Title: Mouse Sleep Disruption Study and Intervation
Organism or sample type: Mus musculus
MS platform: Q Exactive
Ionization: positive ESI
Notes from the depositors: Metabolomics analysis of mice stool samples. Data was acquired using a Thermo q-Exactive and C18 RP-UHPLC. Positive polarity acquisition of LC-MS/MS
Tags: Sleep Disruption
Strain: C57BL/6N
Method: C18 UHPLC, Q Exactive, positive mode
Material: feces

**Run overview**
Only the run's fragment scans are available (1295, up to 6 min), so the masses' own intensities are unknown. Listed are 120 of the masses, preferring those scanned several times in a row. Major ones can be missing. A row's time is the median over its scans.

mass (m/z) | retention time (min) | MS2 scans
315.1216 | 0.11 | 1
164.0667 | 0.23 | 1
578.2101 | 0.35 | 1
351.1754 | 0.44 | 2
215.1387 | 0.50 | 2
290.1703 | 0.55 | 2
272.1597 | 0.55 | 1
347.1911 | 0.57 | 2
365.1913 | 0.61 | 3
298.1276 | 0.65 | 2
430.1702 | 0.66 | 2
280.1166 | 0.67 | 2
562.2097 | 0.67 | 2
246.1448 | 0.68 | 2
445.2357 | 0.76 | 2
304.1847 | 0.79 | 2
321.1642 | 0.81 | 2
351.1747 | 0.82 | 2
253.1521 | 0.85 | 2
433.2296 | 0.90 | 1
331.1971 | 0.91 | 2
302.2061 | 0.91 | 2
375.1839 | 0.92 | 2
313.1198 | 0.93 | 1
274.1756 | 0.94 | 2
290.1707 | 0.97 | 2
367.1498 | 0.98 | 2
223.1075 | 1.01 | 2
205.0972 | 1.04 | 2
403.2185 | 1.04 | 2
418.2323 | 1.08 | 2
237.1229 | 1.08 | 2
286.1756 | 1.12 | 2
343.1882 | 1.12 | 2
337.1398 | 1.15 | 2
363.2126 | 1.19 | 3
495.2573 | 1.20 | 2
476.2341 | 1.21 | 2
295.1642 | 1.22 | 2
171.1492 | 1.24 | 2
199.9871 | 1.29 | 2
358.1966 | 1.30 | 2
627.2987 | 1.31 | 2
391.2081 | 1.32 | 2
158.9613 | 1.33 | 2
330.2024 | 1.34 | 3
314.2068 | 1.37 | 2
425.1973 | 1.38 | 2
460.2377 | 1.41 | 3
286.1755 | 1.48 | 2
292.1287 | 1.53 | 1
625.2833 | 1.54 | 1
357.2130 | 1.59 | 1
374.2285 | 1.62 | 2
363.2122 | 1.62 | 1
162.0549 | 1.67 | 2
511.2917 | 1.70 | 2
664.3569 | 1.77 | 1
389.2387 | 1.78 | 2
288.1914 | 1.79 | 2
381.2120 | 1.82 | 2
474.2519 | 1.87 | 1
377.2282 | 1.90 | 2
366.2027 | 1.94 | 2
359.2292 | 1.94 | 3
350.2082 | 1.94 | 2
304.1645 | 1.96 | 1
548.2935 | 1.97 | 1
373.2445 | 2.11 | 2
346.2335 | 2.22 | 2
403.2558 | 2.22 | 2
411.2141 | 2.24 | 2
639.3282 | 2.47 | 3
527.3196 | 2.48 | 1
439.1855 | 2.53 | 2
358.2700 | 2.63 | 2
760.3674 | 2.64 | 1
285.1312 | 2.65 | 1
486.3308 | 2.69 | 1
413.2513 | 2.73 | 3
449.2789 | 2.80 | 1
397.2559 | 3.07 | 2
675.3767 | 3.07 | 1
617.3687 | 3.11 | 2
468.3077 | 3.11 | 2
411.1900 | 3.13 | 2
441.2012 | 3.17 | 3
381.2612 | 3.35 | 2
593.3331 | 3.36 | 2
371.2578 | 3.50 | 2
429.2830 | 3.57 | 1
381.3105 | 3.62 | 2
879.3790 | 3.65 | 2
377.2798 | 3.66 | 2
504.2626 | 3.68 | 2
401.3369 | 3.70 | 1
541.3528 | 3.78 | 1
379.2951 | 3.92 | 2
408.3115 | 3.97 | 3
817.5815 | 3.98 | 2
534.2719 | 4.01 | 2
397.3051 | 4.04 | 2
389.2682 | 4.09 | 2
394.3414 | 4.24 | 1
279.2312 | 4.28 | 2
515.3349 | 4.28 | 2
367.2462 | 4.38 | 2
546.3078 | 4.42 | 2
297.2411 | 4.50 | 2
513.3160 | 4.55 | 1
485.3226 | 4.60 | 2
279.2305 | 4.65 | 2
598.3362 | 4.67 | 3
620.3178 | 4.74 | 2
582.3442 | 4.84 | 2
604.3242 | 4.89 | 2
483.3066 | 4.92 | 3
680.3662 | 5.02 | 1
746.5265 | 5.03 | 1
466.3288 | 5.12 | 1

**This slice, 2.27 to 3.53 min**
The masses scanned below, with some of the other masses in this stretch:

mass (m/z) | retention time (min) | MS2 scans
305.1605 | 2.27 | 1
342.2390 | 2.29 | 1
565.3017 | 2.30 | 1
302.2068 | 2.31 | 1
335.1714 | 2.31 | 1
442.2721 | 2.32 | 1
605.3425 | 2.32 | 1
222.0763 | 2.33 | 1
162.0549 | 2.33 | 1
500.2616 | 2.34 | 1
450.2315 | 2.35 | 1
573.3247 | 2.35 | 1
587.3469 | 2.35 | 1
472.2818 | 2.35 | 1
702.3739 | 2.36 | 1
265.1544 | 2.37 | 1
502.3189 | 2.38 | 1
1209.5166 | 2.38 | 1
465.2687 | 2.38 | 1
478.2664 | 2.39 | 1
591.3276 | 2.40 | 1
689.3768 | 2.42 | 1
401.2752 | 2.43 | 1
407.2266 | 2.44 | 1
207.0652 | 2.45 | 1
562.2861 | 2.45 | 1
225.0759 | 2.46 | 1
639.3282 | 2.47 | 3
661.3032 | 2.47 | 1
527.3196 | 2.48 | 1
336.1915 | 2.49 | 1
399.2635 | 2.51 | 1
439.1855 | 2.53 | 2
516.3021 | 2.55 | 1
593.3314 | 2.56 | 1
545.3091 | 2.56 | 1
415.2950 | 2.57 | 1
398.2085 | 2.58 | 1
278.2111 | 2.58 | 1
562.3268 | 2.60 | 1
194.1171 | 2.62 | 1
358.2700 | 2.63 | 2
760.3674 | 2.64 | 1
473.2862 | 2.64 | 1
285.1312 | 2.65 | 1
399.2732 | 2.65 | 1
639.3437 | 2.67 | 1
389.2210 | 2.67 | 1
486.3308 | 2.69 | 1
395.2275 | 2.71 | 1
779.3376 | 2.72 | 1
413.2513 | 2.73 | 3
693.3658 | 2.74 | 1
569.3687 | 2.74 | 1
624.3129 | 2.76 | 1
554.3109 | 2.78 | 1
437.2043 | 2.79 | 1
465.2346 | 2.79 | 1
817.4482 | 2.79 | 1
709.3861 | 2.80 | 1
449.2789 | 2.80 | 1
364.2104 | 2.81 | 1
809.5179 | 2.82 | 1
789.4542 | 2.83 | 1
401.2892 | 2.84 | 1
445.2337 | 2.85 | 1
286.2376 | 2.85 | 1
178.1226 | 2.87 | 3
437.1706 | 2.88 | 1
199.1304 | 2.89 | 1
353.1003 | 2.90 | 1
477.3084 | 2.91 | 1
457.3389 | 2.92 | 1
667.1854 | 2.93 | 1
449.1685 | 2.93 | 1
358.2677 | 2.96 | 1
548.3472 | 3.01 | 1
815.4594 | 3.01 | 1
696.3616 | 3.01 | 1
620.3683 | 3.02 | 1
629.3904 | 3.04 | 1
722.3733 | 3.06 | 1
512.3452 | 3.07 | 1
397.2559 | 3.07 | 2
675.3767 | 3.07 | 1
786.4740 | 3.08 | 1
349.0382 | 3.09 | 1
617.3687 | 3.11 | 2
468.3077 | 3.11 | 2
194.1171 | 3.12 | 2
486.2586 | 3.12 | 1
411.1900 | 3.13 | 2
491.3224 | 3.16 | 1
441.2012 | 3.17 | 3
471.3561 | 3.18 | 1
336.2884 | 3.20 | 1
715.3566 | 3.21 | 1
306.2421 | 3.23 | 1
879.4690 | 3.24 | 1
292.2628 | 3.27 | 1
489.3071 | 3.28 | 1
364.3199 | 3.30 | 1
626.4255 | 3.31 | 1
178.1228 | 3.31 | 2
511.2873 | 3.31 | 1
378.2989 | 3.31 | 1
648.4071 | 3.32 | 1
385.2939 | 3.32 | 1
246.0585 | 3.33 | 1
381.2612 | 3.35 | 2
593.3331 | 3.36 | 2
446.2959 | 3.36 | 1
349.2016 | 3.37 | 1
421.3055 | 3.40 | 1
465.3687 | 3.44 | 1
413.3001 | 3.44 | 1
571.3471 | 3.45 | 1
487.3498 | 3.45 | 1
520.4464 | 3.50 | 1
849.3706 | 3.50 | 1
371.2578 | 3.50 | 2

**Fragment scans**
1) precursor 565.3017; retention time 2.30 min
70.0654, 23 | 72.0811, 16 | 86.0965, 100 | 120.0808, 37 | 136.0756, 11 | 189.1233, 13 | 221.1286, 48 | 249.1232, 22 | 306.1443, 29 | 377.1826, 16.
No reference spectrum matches. No formula scored well. Fragments with one fitting formula: 86.0965 C5H12N+, 72.0811 C4H10N+, 70.0654 C4H8N+. Commonly read as 86.0965 (leucine or isoleucine immonium), 70.0654 (proline immonium), though other structures fit.

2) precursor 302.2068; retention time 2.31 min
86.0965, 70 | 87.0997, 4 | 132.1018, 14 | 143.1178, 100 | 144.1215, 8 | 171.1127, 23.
Ion C14H28N3O4+, likely [M+H]+ of C14H27N3O4; structure open.
Structure candidates for C14H27N3O4 [M+H]+, most likely first:
Gly-Ile-Ile, CCC(C)C(NC(=O)C(NC(=O)CN)C(C)CC)C(=O)O: 0.17
Gly-Leu-Ile, CCC(C)C(NC(=O)C(CC(C)C)NC(=O)CN)C(=O)O: 0.05
Gly-Ile-Leu, CCC(C)C(NC(=O)CN)C(=O)NC(CC(C)C)C(=O)O: 0.04
not listed: 0.74
Annotated peaks:
171.1127 C8H15N2O2+
143.1178 C7H15N2O+
132.1018 C6H14NO2+
86.0965 C5H12N+

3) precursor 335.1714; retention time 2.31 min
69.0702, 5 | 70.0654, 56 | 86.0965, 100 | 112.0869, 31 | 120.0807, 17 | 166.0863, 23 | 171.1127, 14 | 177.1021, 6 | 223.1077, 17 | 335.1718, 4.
Best ion formula, uncertain: C16H23N4O4+.
Annotated peaks:
335.1718 C16H23N4O4+ (precursor)
223.1077 C11H15N2O3+
177.1021 C10H13N2O+
171.1127 C8H15N2O2+
166.0863 C9H12NO2+
112.0869 C5H10N3+
86.0965 C5H12N+
70.0654 C4H8N+
69.0702 C5H9+

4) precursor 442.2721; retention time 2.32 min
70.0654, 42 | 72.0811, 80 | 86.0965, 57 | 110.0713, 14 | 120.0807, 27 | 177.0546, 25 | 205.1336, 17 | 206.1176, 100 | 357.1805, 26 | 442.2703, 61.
Ion C25H36N3O4+, likely [M+H]+ of C25H35N3O4; structure open. Class: Phenols.
Structure candidates for C25H35N3O4 [M+H]+, most likely first:
NCCCCN(CCCNC(=O)CCc1ccc(O)cc1)C(=O)CCc1ccc(O)cc1 (in silico): 0.09
O=C(CCc1ccc(O)cc1)NCCCCNCCCNC(=O)CCc1ccc(O)cc1 (in silico): 0.05
not listed: 0.86
Annotated peaks:
442.2703 C25H36N3O4+ (precursor)
357.1805 C20H25N2O4+ (loss of C5H11N)
206.1176 C12H16NO2+
205.1336 C12H17N2O+
177.0546 C10H9O3+
110.0713 C5H8N3+
86.0965 C5H12N+
72.0811 C4H10N+
70.0654 C4H8N+

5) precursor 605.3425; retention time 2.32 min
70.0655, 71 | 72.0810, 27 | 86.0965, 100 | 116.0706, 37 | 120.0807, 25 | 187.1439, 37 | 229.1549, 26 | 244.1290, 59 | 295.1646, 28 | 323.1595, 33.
Ion C27H49N4O11+, likely [M+H]+ of C27H48N4O11; structure open. This scan alone may not settle the call.
Annotated peaks:
323.1595 C16H23N2O5+
295.1646 C15H23N2O4+
244.1290 C10H18N3O4+
229.1549 C11H21N2O3+
187.1439 C9H19N2O2+
116.0706 C5H10NO2+
86.0965 C5H12N+
72.0810 C4H10N+
70.0655 C4H8N+

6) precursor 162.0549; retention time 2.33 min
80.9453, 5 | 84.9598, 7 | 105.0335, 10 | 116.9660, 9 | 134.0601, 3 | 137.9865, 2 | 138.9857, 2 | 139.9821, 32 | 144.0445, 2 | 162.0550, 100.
Best ion formula, uncertain: C9H8NO2+. May be an in-source fragment.

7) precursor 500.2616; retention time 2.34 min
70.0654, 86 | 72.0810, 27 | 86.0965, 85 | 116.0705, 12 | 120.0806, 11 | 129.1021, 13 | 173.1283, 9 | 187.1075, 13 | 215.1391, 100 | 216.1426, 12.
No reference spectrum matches. No formula scored well. Fragments with one fitting formula: 116.0705 C5H10NO2+, 86.0965 C5H12N+, 72.0810 C4H10N+, 70.0654 C4H8N+. Commonly read as 86.0965 (leucine or isoleucine immonium), 70.0654 (proline immonium), though other structures fit.

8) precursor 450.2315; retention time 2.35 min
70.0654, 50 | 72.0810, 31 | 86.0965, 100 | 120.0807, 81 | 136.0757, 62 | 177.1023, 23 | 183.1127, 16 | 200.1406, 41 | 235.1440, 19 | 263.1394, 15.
Ion C21H32N5O6+, likely [M+H]+ of C21H31N5O6; structure open. This scan alone may not settle the call.
Structure candidates for C21H31N5O6 [M+H]+, most likely first:
CC(NC(=O)C(Cc1ccccc1)NC(=O)C(N)CC(N)=O)C(=O)NC(C(=O)O)C(C)C (in silico): 0.11
not listed: 0.89
Annotated peaks:
263.1394 C14H19N2O3+
235.1440 C13H19N2O2+
183.1127 C9H15N2O2+
177.1023 C10H13N2O+
136.0757 C8H10NO+
86.0965 C5H12N+
72.0810 C4H10N+
70.0654 C4H8N+

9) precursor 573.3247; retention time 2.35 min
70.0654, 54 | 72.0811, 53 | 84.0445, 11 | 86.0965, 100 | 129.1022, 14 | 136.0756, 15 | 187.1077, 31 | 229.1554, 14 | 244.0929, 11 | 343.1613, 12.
Ion C25H45N6O9+, likely [M+NH4]+ of C25H41N5O9; structure open. Another ion of the same compound would help confirm this.
Annotated peaks:
343.1613 C14H23N4O6+
244.0929 C9H14N3O5+
229.1554 C11H21N2O3+
187.1077 C8H15N2O3+
136.0756 C8H10NO+
129.1022 C6H13N2O+
86.0965 C5H12N+
84.0445 C4H6NO+
72.0811 C4H10N+
70.0654 C4H8N+

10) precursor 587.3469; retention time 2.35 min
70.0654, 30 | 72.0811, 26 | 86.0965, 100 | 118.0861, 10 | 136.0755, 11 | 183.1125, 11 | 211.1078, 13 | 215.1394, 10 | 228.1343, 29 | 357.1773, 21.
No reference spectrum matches. No formula scored well. Fragments with one fitting formula: 118.0861 C5H12NO2+, 86.0965 C5H12N+, 72.0811 C4H10N+, 70.0654 C4H8N+. Commonly read as 86.0965 (leucine or isoleucine immonium), 70.0654 (proline immonium), though other structures fit.

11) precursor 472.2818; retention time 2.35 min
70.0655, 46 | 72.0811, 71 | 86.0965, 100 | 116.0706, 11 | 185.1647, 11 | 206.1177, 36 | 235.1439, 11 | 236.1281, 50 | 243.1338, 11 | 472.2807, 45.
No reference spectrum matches. Formula candidates: C26H38N3O5+, score 0.21; C23H42N3O5S+, score 0.16. Fragments with one fitting formula: 116.0706 C5H10NO2+, 86.0965 C5H12N+, 72.0811 C4H10N+, 70.0655 C4H8N+. Commonly read as 86.0965 (leucine or isoleucine immonium), 70.0655 (proline immonium), though other structures fit.

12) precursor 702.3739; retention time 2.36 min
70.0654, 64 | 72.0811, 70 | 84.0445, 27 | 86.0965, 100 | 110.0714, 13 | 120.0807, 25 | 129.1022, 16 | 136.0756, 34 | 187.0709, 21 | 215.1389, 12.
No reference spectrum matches. No formula scored well. Fragments with one fitting formula: 86.0965 C5H12N+, 84.0445 C4H6NO+, 72.0811 C4H10N+, 70.0654 C4H8N+. Commonly read as 86.0965 (leucine or isoleucine immonium), 84.0445 (glutamate or glutamine fragment), 70.0654 (proline immonium), though other structures fit.

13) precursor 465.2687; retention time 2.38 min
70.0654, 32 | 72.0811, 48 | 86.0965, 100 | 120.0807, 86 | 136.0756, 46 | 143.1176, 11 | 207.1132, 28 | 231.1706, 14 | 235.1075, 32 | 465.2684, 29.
Ion C23H37N4O6+, likely [M+H]+ of C23H36N4O6; structure open.
Annotated peaks:
465.2684 C23H37N4O6+ (precursor)
235.1075 C12H15N2O3+
231.1706 C11H23N2O3+
207.1132 C11H15N2O2+
143.1176 C7H15N2O+
136.0756 C8H10NO+
86.0965 C5H12N+
72.0811 C4H10N+
70.0654 C4H8N+

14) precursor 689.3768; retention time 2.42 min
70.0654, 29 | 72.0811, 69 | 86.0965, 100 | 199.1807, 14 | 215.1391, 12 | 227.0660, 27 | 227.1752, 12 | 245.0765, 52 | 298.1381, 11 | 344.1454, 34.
Ion C30H53N6O12+, likely [M+H]+ of C30H52N6O12; structure open.
Annotated peaks:
227.1752 C12H23N2O2+
227.0660 C9H11N2O5+
215.1391 C10H19N2O3+
199.1807 C11H23N2O+
86.0965 C5H12N+
72.0811 C4H10N+
70.0654 C4H8N+

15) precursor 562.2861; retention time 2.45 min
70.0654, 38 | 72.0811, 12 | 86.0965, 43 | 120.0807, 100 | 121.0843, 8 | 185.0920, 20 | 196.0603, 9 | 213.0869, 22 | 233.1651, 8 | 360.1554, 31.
Ion C27H40N5O8+, likely [M+H]+ of C27H39N5O8; structure open. Class: Polypeptides.
Annotated peaks:
360.1554 C18H22N3O5+
233.1651 C14H21N2O+
213.0869 C9H13N2O4+
196.0603 C9H10NO4+
185.0920 C8H13N2O3+
86.0965 C5H12N+
72.0811 C4H10N+
70.0654 C4H8N+

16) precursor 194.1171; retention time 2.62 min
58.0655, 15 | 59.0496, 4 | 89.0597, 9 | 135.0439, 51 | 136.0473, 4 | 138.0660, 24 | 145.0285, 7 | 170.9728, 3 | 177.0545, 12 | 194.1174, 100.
Composition C11H16NO2+; not identified further.
Structure candidates for C11H16NO2 [M]+, most likely first:
(4-carboxyphenyl)methyl-trimethylazanium, C[N+](C)(C)Cc1ccc(C(=O)O)cc1: 0.15
not listed: 0.85
Annotated peaks:
194.1174 C11H16NO2+ (precursor)
135.0439 C8H7O2+ (loss of C3H9N)
59.0496 C3H7O+
58.0655 C3H8N+

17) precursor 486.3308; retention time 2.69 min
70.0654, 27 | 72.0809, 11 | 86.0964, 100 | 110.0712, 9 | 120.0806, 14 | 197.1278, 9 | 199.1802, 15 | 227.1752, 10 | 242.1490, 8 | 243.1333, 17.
Ion C23H44N5O6+, likely [M+H]+ of C23H43N5O6; structure open.
Annotated peaks:
243.1333 C11H19N2O4+
242.1490 C11H20N3O3+
227.1752 C12H23N2O2+
199.1802 C11H23N2O+
197.1278 C10H17N2O2+
110.0712 C5H8N3+
86.0964 C5H12N+
72.0809 C4H10N+
70.0654 C4H8N+

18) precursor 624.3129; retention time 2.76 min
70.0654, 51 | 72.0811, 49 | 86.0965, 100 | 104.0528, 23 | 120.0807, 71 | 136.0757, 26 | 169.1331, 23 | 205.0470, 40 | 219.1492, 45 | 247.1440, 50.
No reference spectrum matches. No formula scored well. Fragments with one fitting formula: 86.0965 C5H12N+, 72.0811 C4H10N+, 70.0654 C4H8N+. Commonly read as 86.0965 (leucine or isoleucine immonium), 70.0654 (proline immonium), though other structures fit.

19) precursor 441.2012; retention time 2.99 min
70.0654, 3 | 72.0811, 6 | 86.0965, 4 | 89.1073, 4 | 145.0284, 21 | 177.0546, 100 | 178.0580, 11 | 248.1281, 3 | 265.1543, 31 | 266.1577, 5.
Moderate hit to Diferuloyl putrescine, COc1cc(C=CC(=O)NCCCCNC(=O)C=Cc2ccc(O)c(OC)c2)ccc1O; C24H28N2O6 as [M+H]+. The formula is firmer than the structure.
Annotated peaks:
265.1543 C14H21N2O3+
248.1281 C14H18NO3+
177.0546 C10H9O3+
145.0284 C9H5O2+

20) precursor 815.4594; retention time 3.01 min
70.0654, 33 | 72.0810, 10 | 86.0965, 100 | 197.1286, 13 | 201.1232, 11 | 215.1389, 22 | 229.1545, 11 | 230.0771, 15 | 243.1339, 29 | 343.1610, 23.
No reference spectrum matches. No formula scored well. Fragments with one fitting formula: 86.0965 C5H12N+, 72.0810 C4H10N+, 70.0654 C4H8N+. Commonly read as 70.0654 (proline immonium), though other structures fit.

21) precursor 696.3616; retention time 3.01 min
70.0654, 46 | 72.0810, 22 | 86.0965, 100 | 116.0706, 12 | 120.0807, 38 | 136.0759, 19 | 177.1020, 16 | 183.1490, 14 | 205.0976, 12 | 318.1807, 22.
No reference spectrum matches. No formula scored well. Fragments with one fitting formula: 136.0759 C8H10NO+, 116.0706 C5H10NO2+, 86.0965 C5H12N+, 72.0810 C4H10N+, 70.0654 C4H8N+. Commonly read as 136.0759 (tyrosine immonium), 86.0965 (leucine or isoleucine immonium), 70.0654 (proline immonium), though other structures fit.

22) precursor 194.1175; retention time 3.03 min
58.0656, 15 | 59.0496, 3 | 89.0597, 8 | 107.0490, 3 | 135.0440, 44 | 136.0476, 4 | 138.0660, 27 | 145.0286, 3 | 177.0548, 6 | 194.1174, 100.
Composition C11H16NO2+; not identified further.
Structure candidates for C11H16NO2 [M]+, most likely first:
(4-carboxyphenyl)methyl-trimethylazanium, C[N+](C)(C)Cc1ccc(C(=O)O)cc1: 0.15
not listed: 0.85
Annotated peaks:
194.1174 C11H16NO2+ (precursor)
135.0440 C8H7O2+ (loss of C3H9N)
107.0490 C7H7O+ (loss of C4H9NO)
59.0496 C3H7O+
58.0656 C3H8N+

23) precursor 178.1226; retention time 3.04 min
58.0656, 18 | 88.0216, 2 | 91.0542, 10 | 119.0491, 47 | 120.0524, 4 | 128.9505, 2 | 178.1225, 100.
Composition C11H16NO+; not identified further. Class: Benzene and substituted derivatives.
Structure candidates for C11H16NO [M]+, most likely first:
(3-formylphenyl)methyl-trimethylazanium, C[N+](C)(C)Cc1cccc(C=O)c1: 0.34
(2-formylphenyl)methyl-trimethylazanium, C[N+](C)(C)Cc1ccccc1C=O: 0.27
trimethyl(phenacyl)azanium, C[N+](C)(C)CC(=O)c1ccccc1: 0.16
(4-formylphenyl)methyl-trimethylazanium, C[N+](C)(C)Cc1ccc(C=O)cc1: 0.04
not listed: 0.19
Annotated peaks:
178.1225 C11H16NO+ (precursor)
119.0491 C8H7O+ (loss of C3H9N)
91.0542 C7H7+ (loss of C4H9NO)
58.0656 C3H8N+

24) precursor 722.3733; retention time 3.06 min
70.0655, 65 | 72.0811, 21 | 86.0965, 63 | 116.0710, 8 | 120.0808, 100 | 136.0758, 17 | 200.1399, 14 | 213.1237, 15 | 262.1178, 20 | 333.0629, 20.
Best ion formula, uncertain: C36H53N5NaO9+. Another ion of the same compound would help confirm this.
Annotated peaks:
136.0758 C8H10NO+
116.0710 C5H10NO2+
86.0965 C5H12N+
72.0811 C4H10N+
70.0655 C4H8N+

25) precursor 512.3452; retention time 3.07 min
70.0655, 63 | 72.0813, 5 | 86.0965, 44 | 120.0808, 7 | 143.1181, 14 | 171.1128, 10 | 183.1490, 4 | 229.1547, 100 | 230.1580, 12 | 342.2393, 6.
Ion C25H46N5O6+, likely [M+H]+ of C25H45N5O6; structure open.
Annotated peaks:
342.2393 C17H32N3O4+
229.1547 C11H21N2O3+
183.1490 C10H19N2O+
171.1128 C8H15N2O2+
143.1181 C7H15N2O+
86.0965 C5H12N+
72.0813 C4H10N+
70.0655 C4H8N+

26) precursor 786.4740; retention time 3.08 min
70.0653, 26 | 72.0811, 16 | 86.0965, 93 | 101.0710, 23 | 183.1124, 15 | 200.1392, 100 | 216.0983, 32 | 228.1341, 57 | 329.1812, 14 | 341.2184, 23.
Ion C35H64N9O11+, likely [M+H]+ of C35H63N9O11; structure open. Class: Carboxylic acids and derivatives.
Annotated peaks:
228.1341 C10H18N3O3+
200.1392 C9H18N3O2+
183.1124 C9H15N2O2+
101.0710 C4H9N2O+
86.0965 C5H12N+
72.0811 C4H10N+
70.0653 C4H8N+

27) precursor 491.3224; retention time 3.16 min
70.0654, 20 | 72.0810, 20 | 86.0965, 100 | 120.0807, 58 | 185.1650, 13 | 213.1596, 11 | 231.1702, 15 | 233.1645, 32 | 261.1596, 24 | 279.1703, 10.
Ion C26H43N4O5+, likely [M+H]+ of C26H42N4O5; structure open. Class: Polypeptides.
Annotated peaks:
279.1703 C15H23N2O3+
261.1596 C15H21N2O2+
233.1645 C14H21N2O+
231.1702 C11H23N2O3+
213.1596 C11H21N2O2+
185.1650 C10H21N2O+
86.0965 C5H12N+
72.0810 C4H10N+
70.0654 C4H8N+

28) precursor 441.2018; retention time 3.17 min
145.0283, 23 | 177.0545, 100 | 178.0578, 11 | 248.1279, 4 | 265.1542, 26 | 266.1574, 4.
Diferuloyl putrescine, C24H28N2O6, [M+H]+, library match (level 2). SMILES COc1cc(C=CC(=O)NCCCCNC(=O)C=Cc2ccc(O)c(OC)c2)ccc1O.
Annotated peaks:
265.1542 C14H21N2O3+ (piece *NCCCCNC(=O)C=Cc1ccc(O)c(OC)c1)
248.1279 C14H18NO3+ (piece *CCCCNC(=O)C=Cc1ccc(O)c(OC)c1)
177.0545 C10H9O3+ feruloyl acylium
145.0283 C9H5O2+

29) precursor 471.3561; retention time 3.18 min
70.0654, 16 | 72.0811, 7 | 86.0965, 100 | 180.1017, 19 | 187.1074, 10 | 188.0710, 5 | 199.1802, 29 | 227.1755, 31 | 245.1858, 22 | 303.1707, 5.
Ion C24H47N4O5+, likely [M+H]+ of C24H46N4O5; structure open.
Annotated peaks:
245.1858 C12H25N2O3+
227.1755 C12H23N2O2+
199.1802 C11H23N2O+
188.0710 C11H10NO2+
187.1074 C8H15N2O3+
180.1017 C10H14NO2+
86.0965 C5H12N+
72.0811 C4H10N+
70.0654 C4H8N+

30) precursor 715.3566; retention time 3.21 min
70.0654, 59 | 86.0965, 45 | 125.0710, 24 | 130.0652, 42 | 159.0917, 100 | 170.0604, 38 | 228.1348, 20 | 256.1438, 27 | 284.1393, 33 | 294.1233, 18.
Ion C37H47N8O7+, likely [M+H]+ of C37H46N8O7; structure open.
Annotated peaks:
294.1233 C17H16N3O2+
284.1393 C16H18N3O2+
256.1438 C15H18N3O+
228.1348 C10H18N3O3+
170.0604 C11H8NO+
159.0917 C10H11N2+
130.0652 C9H8N+
125.0710 C6H9N2O+
86.0965 C5H12N+
70.0654 C4H8N+

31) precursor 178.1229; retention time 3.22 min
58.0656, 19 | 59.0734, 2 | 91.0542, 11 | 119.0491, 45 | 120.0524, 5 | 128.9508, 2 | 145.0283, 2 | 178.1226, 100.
Composition C11H16NO+; not identified further.
Structure candidates for C11H16NO [M]+, most likely first:
(3-formylphenyl)methyl-trimethylazanium, C[N+](C)(C)Cc1cccc(C=O)c1: 0.34
(2-formylphenyl)methyl-trimethylazanium, C[N+](C)(C)Cc1ccccc1C=O: 0.27
trimethyl(phenacyl)azanium, C[N+](C)(C)CC(=O)c1ccccc1: 0.16
(4-formylphenyl)methyl-trimethylazanium, C[N+](C)(C)Cc1ccc(C=O)cc1: 0.04
not listed: 0.19
Annotated peaks:
178.1226 C11H16NO+ (precursor)
119.0491 C8H7O+ (loss of C3H9N)
91.0542 C7H7+ (loss of C4H9NO)
58.0656 C3H8N+

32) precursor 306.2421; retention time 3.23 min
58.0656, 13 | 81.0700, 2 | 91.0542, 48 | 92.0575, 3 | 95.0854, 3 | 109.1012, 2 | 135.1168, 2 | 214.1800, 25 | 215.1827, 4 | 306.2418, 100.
Ion C19H32NO2+, likely [M]+ of C19H32NO2; structure open. Class: Benzene and substituted derivatives.
Structure candidates for C19H32NO2 [M]+, most likely first:
C[N+](C)(CCCCCCCCCC(=O)O)Cc1ccccc1 (in silico): 0.21
not listed: 0.79
Annotated peaks:
306.2418 C19H32NO2+ (precursor)
214.1800 C12H24NO2+ (loss of C7H8)
135.1168 C10H15+
109.1012 C8H13+
95.0854 C7H11+
91.0542 C7H7+
81.0700 C6H9+
58.0656 C3H8N+

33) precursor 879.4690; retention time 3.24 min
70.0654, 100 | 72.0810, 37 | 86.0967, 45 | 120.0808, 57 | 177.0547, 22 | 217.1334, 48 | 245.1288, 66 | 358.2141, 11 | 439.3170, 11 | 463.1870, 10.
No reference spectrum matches. No formula scored well. Fragments with one fitting formula: 86.0967 C5H12N+, 72.0810 C4H10N+, 70.0654 C4H8N+. Commonly read as 86.0967 (leucine or isoleucine immonium), 70.0654 (proline immonium), though other structures fit.

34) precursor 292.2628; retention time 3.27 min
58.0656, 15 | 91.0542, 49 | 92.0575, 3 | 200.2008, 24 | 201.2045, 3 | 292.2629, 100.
Ion C19H34NO+, likely [M]+ of C19H34NO; structure open. Class: Benzene and substituted derivatives.
Structure candidates for C19H34NO [M]+, most likely first:
C[N+](C)(CCCCCCCCCCO)Cc1ccccc1 (in silico): 0.22
not listed: 0.78
Annotated peaks:
292.2629 C19H34NO+ (precursor)
200.2008 C12H26NO+ (loss of C7H8)
91.0542 C7H7+
58.0656 C3H8N+

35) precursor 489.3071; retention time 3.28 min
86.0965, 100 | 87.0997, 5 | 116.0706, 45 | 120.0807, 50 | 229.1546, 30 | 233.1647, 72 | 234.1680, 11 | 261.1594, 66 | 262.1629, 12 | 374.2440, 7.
Ion C26H41N4O5+, likely [M+H]+ of C26H40N4O5; structure open. Class: Polypeptides.
Structure candidates for C26H40N4O5 [M+H]+, most likely first:
CCC(C)C(N)C(=O)NC(Cc1ccccc1)C(=O)NC(C(=O)N1CCCC1C(=O)O)C(C)CC (in silico): 0.09
CCC(C)C(N)C(=O)NC(Cc1ccccc1)C(=O)NC(CC(C)C)C(=O)N1CCCC1C(=O)O (in silico): 0.03
CCC(C)C(NC(=O)C(Cc1ccccc1)NC(=O)C(N)CC(C)C)C(=O)N1CCCC1C(=O)O (in silico): 0.03
not listed: 0.85
Annotated peaks:
374.2440 C21H32N3O3+
261.1594 C15H21N2O2+
233.1647 C14H21N2O+
229.1546 C11H21N2O3+
116.0706 C5H10NO2+
86.0965 C5H12N+

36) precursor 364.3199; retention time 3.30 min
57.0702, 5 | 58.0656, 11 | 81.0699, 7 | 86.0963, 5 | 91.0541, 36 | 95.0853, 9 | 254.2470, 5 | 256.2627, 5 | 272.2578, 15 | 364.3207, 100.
Composition C23H42NO2+; not identified further. Class: Benzene and substituted derivatives.
Annotated peaks:
364.3207 C23H42NO2+ (precursor)
272.2578 C16H34NO2+ (loss of C7H8)
256.2627 C16H34NO+
254.2470 C16H32NO+
95.0853 C7H11+
91.0541 C7H7+
86.0963 C5H12N+
81.0699 C6H9+
58.0656 C3H8N+
57.0702 C4H9+

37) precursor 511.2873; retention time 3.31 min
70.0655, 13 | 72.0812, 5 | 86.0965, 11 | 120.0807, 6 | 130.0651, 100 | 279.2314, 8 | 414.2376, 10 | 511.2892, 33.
Elutes with scan 35, and together they fit one molecule, C26H40N4O5, as [M+H]+ there and [M+Na]+ here. So this ion is probably C26H40N4NaO5+.
Annotated peaks:
511.2892 C26H40N4NaO5+ (precursor)
279.2314 C18H31O2+
130.0651 C9H8N+
86.0965 C5H12N+
72.0812 C4H10N+
70.0655 C4H8N+

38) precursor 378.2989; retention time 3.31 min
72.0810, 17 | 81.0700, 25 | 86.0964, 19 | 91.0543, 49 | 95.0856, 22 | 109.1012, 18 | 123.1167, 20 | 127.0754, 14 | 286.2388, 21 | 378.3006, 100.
Best ion formula, uncertain: C23H40NO3+.
Annotated peaks:
378.3006 C23H40NO3+ (precursor)
286.2388 C16H32NO3+ (loss of C7H8)
127.0754 C7H11O2+
123.1167 C9H15+
109.1012 C8H13+
95.0856 C7H11+
91.0543 C7H7+
86.0964 C5H12N+
81.0700 C6H9+
72.0810 C4H10N+

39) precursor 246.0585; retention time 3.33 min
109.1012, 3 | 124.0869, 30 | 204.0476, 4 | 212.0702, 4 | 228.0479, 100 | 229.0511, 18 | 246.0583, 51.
Ion C13H12NO2S+, likely [M+H]+ of C13H11NO2S; structure open.
Annotated peaks:
246.0583 C13H12NO2S+ (precursor)
228.0479 C13H10NOS+ (loss of H2O)
212.0702 C13H10NO2+ (loss of H2S)

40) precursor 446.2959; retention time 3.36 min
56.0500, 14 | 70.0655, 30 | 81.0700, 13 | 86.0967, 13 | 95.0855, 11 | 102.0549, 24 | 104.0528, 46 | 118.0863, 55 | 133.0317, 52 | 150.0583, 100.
Ion C23H44NO5S+, likely [M+H]+ of C23H43NO5S; structure open. Class: Carboxylic acids and derivatives.
Annotated peaks:
150.0583 C5H12NO2S+
133.0317 C5H9O2S+
118.0863 C5H12NO2+
104.0528 C4H10NS+
102.0549 C4H8NO2+
95.0855 C7H11+
86.0967 C5H12N+
81.0700 C6H9+
70.0655 C4H8N+
56.0500 C3H6N+

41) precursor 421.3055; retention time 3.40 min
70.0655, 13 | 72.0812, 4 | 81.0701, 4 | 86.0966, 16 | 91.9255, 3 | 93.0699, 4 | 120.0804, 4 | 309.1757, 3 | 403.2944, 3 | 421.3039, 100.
Ion C24H41N2O4+, likely [M+H]+ of C24H40N2O4; structure open.
Annotated peaks:
421.3039 C24H41N2O4+ (precursor)
403.2944 C24H39N2O3+ (loss of H2O)
93.0699 C7H9+
86.0966 C5H12N+
81.0701 C6H9+
72.0812 C4H10N+
70.0655 C4H8N+

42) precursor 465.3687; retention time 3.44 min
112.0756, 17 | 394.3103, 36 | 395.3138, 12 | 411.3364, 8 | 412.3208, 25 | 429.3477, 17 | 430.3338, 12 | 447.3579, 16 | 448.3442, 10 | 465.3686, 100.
Level 3: C27H48N2O4 | [M+H]+ | 1,3-diaminopropane-CA or isomer | CC(CCC(=O)NCCCN)C1CCC2C3C(O)CC4CC(O)CCC4(C)C3CC(O)C12C.
Annotated peaks:
465.3686 C27H49N2O4+ (precursor)
448.3442 C27H46NO4+ (loss of NH3)
430.3338 C27H44NO3+ (loss of H2O + NH3)
412.3208 C27H42NO2+ (loss of 2 H2O + NH3)
411.3364 C27H43N2O+ (loss of 3 H2O)
394.3103 C27H40NO+
112.0756 C6H10NO+

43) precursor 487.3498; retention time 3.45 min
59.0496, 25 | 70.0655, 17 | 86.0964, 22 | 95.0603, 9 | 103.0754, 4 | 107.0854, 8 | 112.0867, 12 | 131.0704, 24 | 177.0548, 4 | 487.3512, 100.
Elutes with scan 42, and together they fit one molecule, C27H48N2O4, as [M+H]+ there and [M+Na]+ here. Likely 1,3-diaminopropane-CA, CC(CCC(=O)NCCCN)C1CCC2C3C(O)CC4CC(O)CCC4(C)C3CC(O)C12C or a close isomer (C27H48N2O4, [M+Na]+). Another ion of the same compound would help confirm this.
Annotated peaks:
487.3512 C27H48N2NaO4+ (precursor)
177.0548 C10H9O3+
131.0704 C6H11O3+
107.0854 C8H11+
103.0754 C5H11O2+
95.0603 C5H7N2+
86.0964 C5H12N+
70.0655 C4H8N+
59.0496 C3H7O+

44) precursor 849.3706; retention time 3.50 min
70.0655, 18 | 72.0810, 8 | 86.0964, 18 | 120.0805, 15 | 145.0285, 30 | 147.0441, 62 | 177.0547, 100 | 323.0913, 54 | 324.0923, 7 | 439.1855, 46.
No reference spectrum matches. No formula scored well. Fragments with one fitting formula: 86.0964 C5H12N+, 72.0810 C4H10N+, 70.0655 C4H8N+. Commonly read as 86.0964 (leucine or isoleucine immonium), 70.0655 (proline immonium), though other structures fit.

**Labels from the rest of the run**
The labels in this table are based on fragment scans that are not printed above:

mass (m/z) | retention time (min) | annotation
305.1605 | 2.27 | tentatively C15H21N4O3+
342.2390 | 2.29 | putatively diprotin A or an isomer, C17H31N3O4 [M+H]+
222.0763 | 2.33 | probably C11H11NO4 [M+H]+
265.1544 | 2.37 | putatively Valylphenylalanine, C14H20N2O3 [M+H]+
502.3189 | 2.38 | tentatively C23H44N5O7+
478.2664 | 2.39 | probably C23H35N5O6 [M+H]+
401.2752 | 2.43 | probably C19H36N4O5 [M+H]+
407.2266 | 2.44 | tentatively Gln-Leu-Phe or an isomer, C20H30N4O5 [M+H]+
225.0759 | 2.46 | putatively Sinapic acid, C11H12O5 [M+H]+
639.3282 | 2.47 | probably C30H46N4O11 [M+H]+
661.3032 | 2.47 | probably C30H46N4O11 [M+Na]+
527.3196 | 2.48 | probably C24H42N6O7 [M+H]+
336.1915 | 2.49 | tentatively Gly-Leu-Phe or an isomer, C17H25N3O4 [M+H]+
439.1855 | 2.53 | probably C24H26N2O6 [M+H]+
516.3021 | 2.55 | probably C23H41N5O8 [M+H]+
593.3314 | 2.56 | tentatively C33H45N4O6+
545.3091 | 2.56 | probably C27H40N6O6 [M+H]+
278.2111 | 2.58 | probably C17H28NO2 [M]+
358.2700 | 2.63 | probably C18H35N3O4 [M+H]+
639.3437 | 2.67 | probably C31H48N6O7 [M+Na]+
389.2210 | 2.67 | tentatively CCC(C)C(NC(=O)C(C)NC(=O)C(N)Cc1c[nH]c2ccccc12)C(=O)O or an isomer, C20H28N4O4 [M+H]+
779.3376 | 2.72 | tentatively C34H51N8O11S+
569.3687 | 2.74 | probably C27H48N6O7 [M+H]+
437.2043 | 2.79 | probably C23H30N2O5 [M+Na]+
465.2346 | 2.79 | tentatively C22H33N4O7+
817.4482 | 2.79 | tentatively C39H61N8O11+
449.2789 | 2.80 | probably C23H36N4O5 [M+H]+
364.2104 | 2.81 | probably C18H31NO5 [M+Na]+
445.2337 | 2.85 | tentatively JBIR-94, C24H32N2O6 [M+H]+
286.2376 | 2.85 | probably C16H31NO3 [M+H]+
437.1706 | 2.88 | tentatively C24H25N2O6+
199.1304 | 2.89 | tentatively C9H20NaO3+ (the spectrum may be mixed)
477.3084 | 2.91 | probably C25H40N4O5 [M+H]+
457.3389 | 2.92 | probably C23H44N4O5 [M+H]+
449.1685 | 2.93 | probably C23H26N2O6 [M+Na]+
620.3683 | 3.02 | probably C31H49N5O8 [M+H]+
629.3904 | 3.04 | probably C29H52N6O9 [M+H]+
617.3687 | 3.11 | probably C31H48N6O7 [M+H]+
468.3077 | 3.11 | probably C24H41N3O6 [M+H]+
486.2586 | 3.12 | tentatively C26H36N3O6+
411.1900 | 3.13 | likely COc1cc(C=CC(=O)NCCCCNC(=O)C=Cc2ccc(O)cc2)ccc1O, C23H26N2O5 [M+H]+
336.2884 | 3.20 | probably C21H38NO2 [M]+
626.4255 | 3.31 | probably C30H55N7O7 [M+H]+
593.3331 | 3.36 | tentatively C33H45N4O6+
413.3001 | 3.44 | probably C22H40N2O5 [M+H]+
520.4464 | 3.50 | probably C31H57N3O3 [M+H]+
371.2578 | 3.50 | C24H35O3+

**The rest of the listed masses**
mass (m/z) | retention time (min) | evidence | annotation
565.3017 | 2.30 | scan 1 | no label
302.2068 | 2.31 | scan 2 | probably C14H27N3O4 [M+H]+
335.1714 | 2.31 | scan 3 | tentatively C16H23N4O4+
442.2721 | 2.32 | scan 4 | probably C25H35N3O4 [M+H]+
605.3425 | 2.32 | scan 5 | probably C27H48N4O11 [M+H]+
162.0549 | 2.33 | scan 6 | tentatively C9H8NO2+
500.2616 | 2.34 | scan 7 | no label
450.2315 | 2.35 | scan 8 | probably C21H31N5O6 [M+H]+
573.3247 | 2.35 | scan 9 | probably C25H41N5O9 [M+NH4]+
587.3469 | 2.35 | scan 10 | no label
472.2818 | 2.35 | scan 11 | no label
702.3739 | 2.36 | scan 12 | no label
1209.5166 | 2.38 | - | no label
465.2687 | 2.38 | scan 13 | probably C23H36N4O6 [M+H]+
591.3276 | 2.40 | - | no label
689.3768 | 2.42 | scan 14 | probably C30H52N6O12 [M+H]+
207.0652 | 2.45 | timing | probably [M+H-H2O]+ of the molecule that gives 225.0759 (putatively Sinapic acid)
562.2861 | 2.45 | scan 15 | probably C27H39N5O8 [M+H]+
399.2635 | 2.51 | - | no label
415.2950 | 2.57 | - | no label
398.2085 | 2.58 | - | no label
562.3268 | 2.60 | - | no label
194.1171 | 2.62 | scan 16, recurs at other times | C11H16NO2+ (perhaps background, or a peak's tail)
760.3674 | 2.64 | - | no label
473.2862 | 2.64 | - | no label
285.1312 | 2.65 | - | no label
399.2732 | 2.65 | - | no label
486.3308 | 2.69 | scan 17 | probably C23H43N5O6 [M+H]+
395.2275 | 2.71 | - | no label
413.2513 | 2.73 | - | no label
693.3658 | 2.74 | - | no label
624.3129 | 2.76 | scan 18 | no label
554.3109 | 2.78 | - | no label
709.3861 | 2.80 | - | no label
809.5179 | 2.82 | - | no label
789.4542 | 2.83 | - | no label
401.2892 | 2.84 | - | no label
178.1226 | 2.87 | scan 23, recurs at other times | C11H16NO+ (perhaps background, or a peak's tail)
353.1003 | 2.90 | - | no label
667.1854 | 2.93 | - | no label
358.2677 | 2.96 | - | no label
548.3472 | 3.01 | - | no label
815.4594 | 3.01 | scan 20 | no label
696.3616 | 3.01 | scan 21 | no label
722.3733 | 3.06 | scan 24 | tentatively C36H53N5NaO9+
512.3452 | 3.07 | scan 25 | probably C25H45N5O6 [M+H]+
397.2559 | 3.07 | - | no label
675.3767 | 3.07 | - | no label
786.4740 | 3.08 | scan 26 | probably C35H63N9O11 [M+H]+
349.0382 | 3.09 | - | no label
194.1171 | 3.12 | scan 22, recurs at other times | C11H16NO2+ (perhaps background, or a peak's tail)
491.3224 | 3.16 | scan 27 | probably C26H42N4O5 [M+H]+
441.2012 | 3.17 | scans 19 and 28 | putatively Diferuloyl putrescine, C24H28N2O6 [M+H]+
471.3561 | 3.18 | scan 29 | probably C24H46N4O5 [M+H]+
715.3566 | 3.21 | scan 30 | probably C37H46N8O7 [M+H]+
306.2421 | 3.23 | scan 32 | probably C19H32NO2 [M]+
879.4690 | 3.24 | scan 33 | no label
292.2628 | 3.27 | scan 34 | probably C19H34NO [M]+
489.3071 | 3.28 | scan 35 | probably C26H40N4O5 [M+H]+
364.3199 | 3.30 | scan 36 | C23H42NO2+
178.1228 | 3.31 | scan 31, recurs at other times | C11H16NO+ (perhaps background, or a peak's tail)
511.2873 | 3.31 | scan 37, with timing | probably [M+Na]+ of the molecule that gives 489.3071 (C26H40N4O5)
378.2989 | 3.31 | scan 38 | tentatively C23H40NO3+
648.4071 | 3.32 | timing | probably [M+Na]+ of the molecule that gives 626.4255 (C30H55N7O7)
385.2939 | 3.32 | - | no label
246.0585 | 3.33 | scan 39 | probably C13H11NO2S [M+H]+
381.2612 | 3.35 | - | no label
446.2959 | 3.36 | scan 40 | probably C23H43NO5S [M+H]+
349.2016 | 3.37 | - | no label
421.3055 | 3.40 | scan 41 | probably C24H40N2O4 [M+H]+
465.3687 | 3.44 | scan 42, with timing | probably [M+H]+ of the molecule that gives 487.3498 (likely 1,3-diaminopropane-CA or an isomer)
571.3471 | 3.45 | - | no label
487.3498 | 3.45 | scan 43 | likely 1,3-diaminopropane-CA or an isomer, C27H48N2O4 [M+Na]+
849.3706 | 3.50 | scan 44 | no label

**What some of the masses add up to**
- At 2.46 min, 2 masses probably come from one molecule, putatively Sinapic acid (C11H12O5): 225.0759 [M+H]+ and 207.0652 [M+H-H2O]+.
- At 3.28 min, 2 masses probably come from one molecule, C26H40N4O5: 489.3071 [M+H]+ and 511.2873 [M+Na]+.
- At 3.31 min, 2 masses probably come from one molecule, C30H55N7O7: 626.4255 [M+H]+ and 648.4071 [M+Na]+.
- At 3.45 min, 2 masses probably come from one molecule, likely 1,3-diaminopropane-CA or an isomer (C27H48N2O4): 487.3498 [M+Na]+ and 465.3687 [M+H]+.